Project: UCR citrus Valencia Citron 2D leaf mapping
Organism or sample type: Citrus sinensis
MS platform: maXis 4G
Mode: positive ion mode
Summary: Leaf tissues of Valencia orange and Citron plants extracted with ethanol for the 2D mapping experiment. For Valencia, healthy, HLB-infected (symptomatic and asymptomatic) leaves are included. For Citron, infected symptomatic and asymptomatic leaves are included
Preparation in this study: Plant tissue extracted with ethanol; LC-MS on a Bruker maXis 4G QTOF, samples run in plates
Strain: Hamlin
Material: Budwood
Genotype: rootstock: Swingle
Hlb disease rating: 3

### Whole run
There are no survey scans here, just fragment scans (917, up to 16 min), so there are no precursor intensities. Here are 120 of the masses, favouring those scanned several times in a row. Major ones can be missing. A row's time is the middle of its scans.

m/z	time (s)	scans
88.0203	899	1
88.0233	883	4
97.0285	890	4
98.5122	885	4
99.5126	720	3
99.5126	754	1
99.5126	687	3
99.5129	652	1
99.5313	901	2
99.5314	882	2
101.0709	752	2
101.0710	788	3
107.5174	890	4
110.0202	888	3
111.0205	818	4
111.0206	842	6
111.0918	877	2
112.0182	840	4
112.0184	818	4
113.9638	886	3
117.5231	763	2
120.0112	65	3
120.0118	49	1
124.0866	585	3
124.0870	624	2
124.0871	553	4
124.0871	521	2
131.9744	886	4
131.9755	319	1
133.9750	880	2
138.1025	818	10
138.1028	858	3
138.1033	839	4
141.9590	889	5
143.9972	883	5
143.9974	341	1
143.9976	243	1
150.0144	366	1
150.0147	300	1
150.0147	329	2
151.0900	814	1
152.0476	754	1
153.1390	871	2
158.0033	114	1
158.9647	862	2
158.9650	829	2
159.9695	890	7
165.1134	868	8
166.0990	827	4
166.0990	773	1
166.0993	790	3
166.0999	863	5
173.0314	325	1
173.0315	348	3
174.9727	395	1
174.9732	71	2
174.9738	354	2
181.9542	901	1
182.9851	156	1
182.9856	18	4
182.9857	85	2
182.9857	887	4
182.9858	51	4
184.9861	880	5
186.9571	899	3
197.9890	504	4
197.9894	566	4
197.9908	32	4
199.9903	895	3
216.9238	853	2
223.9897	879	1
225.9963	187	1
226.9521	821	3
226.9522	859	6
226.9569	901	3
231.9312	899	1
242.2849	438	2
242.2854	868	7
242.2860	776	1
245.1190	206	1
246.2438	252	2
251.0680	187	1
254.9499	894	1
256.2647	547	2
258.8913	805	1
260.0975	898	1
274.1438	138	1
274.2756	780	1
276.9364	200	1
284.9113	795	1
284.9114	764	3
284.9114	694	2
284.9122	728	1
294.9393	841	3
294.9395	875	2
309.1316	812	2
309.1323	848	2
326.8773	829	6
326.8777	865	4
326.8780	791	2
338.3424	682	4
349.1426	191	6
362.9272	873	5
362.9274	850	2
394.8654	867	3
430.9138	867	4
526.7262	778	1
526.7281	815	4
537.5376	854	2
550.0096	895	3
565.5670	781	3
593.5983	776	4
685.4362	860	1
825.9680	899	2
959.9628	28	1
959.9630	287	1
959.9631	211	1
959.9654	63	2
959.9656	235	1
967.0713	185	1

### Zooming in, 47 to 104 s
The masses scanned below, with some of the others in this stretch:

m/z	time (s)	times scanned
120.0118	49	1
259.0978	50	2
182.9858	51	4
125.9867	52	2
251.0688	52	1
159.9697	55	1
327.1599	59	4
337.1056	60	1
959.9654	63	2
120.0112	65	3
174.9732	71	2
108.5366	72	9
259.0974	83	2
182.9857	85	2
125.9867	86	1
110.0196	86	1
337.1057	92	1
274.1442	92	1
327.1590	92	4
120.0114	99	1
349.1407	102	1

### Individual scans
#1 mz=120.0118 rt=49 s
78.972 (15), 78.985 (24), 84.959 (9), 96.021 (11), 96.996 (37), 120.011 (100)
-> Ion formula probably C3H6NO2S+. A better scan would help confirm this.

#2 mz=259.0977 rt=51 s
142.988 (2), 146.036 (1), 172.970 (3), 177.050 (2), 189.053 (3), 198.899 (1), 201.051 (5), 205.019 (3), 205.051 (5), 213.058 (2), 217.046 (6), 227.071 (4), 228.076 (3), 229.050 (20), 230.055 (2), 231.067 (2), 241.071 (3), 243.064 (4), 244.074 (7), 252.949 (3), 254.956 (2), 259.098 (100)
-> Composition C15H15O4+; not identified further. A better scan would help confirm this. Estimated probability 0.97.
Possible structures for C15H14O4 [M+H]+ (probability):
0.10 4-methoxy-8,8-dimethylpyrano[2,3-f]chromen-2-one, COc1cc(=O)oc2c3c(ccc12)OC(C)(C)C=C3
0.07 5-Methoxyseselin, COc1cc2c(c3oc(=O)ccc13)C=CC(C)(C)O2
0.83 not listed
Peak assignments:
189.053: C11H9O3+ (C4H6O lost)
205.051: C11H9O4+ (C4H6 lost)
227.071: C14H11O3+ (CH4O lost)
229.050: C13H9O4+ (C2H6 lost)
231.067: C13H11O4+ (C2H4 lost)
243.064: C14H11O4+ (CH4 lost)
259.098: precursor

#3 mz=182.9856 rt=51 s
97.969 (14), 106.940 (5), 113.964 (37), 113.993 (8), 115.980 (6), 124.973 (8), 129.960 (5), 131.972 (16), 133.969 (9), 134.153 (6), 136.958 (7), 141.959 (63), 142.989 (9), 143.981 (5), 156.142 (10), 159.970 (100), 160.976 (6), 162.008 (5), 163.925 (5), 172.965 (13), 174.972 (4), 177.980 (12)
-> Reads as inorganic or metal-containing ion. Estimated probability 0.80.

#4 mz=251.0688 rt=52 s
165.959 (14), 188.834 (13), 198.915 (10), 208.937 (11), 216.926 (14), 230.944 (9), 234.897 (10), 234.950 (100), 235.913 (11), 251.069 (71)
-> Ion formula probably C14H12NaO3+. This ion alone may not settle the call. Some main peaks are unassigned, so the spectrum may be mixed.

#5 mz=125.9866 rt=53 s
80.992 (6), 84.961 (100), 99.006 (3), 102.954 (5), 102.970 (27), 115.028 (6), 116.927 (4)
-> Reads as calcium adduct ion (CaC3H4NO2+). A better scan would help confirm this. Estimated probability 0.86.

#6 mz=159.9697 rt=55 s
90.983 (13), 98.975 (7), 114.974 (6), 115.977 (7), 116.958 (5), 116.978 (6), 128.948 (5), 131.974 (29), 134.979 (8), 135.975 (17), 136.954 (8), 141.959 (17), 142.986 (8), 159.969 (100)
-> Reads as inorganic or metal-containing ion. A better scan would help confirm this. Estimated probability 0.76.

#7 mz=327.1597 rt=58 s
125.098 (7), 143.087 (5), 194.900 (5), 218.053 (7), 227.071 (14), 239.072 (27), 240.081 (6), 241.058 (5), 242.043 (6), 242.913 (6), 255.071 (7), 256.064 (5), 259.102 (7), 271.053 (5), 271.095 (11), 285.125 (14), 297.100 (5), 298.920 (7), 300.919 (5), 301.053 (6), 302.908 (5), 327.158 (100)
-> Ion formula probably C20H23O4+.

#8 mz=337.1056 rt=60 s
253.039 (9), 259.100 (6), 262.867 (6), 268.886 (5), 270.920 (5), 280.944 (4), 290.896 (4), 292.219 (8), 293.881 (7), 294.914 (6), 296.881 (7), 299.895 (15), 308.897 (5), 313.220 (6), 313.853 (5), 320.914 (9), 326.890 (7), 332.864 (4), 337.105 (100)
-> Ion formula probably C18H18NaO5+. This ion alone may not settle the call.

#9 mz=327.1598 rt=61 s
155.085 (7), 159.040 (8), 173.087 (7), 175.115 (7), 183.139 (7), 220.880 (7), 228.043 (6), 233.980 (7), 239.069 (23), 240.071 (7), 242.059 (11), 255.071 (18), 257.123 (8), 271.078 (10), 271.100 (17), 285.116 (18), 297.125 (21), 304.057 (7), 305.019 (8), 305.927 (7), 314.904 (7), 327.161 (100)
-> Composition C20H23O4+; not identified further. A better scan would help confirm this.

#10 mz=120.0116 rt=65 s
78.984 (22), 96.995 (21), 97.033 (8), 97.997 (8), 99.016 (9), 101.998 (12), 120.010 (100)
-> Ion formula probably C3H6NO2S+.

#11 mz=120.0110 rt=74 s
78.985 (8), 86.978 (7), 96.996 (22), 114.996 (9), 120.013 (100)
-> Ion formula probably C3H6NO2S+. A better scan would help confirm this.

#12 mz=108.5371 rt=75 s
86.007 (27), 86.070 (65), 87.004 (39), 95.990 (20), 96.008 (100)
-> No annotation.

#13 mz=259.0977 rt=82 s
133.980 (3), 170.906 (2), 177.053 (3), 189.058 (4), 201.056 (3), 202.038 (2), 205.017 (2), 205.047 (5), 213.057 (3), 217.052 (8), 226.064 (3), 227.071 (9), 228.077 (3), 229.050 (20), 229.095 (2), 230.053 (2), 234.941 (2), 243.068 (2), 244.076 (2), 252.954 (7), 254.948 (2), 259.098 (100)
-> Likely formula C15H14O4 ([M+H]+, ion C15H15O4+).

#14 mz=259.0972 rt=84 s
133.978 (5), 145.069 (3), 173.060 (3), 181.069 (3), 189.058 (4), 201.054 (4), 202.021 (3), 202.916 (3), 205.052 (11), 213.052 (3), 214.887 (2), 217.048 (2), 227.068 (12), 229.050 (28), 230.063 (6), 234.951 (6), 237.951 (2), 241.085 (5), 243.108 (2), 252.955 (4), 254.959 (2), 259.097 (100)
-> Likely formula C15H14O4 ([M+H]+, ion C15H15O4+). Estimated probability 0.74.
Possible structures for C15H14O4 [M+H]+ (probability):
0.09 4-methoxy-8,8-dimethylpyrano[2,3-f]chromen-2-one, COc1cc(=O)oc2c3c(ccc12)OC(C)(C)C=C3
0.07 Xanthoxyletin, COc1c2c(cc3oc(=O)ccc13)OC(C)(C)C=C2
0.05 5-Methoxyseselin, COc1cc2c(c3oc(=O)ccc13)C=CC(C)(C)O2
0.79 not listed
Peak assignments:
173.060: C11H9O2+ (C4H6O2 lost)
201.054: C12H9O3+ (C3H6O lost)
217.048: C12H9O4+ (C3H6 lost)
227.068: C14H11O3+ (CH4O lost)
229.050: C13H9O4+ (C2H6 lost)
241.085: C15H13O3+ (H2O lost)
259.097: precursor

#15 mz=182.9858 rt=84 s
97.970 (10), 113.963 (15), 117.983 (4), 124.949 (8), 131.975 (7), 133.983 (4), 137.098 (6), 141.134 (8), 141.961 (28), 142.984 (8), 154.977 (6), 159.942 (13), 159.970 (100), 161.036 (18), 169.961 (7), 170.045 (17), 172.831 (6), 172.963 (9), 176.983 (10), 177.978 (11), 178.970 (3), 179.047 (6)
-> Reads as inorganic or metal-containing ion. A better scan would help confirm this. Estimated probability 0.78.

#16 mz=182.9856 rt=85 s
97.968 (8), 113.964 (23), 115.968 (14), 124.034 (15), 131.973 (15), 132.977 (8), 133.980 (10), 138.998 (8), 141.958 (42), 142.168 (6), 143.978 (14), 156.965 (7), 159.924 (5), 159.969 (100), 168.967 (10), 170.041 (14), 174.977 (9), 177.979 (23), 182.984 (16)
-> Reads as inorganic or metal-containing ion. Estimated probability 0.80.

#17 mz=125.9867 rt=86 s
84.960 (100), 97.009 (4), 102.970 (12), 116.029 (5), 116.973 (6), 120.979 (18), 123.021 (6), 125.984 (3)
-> Reads as inorganic or metal-containing ion. Estimated probability 0.80.

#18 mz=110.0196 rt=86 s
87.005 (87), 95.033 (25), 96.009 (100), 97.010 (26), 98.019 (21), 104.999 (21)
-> Reads as inorganic or metal-containing ion. A better scan would help confirm this. Estimated probability 0.90.

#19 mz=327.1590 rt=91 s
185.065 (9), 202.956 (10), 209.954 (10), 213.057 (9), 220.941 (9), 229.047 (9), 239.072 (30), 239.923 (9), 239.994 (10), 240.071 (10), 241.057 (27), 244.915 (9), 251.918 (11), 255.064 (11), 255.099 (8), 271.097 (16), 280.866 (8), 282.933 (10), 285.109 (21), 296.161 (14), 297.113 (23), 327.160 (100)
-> Ion formula probably C20H23O4+.

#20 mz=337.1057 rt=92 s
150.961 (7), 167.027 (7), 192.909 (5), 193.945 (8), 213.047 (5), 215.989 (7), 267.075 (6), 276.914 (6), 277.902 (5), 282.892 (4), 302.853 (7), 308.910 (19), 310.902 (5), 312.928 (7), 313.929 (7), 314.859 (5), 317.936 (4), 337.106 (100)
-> Ion formula probably C18H18NaO5+. This ion alone may not settle the call.

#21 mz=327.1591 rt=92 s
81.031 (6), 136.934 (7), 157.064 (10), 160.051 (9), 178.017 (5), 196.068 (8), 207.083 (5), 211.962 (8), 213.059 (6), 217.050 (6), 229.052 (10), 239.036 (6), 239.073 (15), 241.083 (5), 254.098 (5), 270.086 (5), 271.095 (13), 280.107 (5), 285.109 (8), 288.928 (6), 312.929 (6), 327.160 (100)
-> Ion formula probably C20H23O4+.

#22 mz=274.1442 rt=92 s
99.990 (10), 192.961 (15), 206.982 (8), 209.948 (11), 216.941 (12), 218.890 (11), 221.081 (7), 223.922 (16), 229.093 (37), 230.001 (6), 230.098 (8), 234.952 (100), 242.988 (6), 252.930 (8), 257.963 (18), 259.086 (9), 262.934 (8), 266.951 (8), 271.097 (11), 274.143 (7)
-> Ion formula probably C16H20NO3+. A better scan would help confirm this. Some main peaks are unassigned, so the spectrum may be mixed.

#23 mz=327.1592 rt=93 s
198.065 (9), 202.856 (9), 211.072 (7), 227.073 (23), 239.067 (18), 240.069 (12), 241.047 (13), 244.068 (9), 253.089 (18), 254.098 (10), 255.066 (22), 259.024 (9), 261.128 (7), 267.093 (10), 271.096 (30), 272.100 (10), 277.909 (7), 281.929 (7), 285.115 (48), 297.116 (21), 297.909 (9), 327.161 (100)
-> Ion formula probably C20H23O4+.

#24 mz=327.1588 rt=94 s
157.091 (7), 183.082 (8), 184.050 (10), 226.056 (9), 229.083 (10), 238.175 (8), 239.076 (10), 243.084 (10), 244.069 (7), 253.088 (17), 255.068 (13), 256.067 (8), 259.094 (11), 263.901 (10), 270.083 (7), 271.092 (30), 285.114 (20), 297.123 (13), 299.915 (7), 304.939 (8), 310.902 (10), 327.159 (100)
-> Ion formula probably C20H23O4+.

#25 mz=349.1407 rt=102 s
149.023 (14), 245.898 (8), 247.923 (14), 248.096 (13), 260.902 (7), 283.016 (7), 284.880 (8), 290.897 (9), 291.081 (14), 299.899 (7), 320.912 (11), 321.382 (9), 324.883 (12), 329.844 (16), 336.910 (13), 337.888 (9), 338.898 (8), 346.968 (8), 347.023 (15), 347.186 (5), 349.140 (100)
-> Composition C20H22NaO4+; not identified further. This ion alone may not settle the call.

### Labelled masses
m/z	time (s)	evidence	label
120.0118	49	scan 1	tentatively C3H6NO2S+
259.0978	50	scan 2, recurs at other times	probably C15H15O4+ (perhaps background, or a peak's tail)
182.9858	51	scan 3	probably an inorganic or metal-containing ion
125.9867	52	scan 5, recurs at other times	probably a calcium adduct ion (perhaps background, or a peak's tail)
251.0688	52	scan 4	tentatively C14H12NaO3+ (the spectrum may be mixed)
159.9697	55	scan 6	probably an inorganic or metal-containing ion
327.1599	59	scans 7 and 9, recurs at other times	tentatively C20H23O4+ (perhaps background, or a peak's tail)
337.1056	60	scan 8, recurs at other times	tentatively C18H18NaO5+ (perhaps background, or a peak's tail)
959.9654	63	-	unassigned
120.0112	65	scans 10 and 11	tentatively C3H6NO2S+
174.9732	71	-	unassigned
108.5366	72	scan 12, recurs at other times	unassigned (perhaps background, or a peak's tail)
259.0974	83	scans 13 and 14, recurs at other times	probably C15H14O4 [M+H]+ (perhaps background, or a peak's tail)
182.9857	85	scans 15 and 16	probably an inorganic or metal-containing ion
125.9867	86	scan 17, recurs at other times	probably an inorganic or metal-containing ion (perhaps background, or a peak's tail)
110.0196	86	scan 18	probably an inorganic or metal-containing ion
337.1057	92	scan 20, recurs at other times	tentatively C18H18NaO5+ (perhaps background, or a peak's tail)
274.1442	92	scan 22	tentatively C16H20NO3+ (the spectrum may be mixed)
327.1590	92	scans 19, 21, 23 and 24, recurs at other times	tentatively C20H23O4+ (perhaps background, or a peak's tail)
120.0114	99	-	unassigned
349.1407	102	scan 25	probably C20H22NaO4+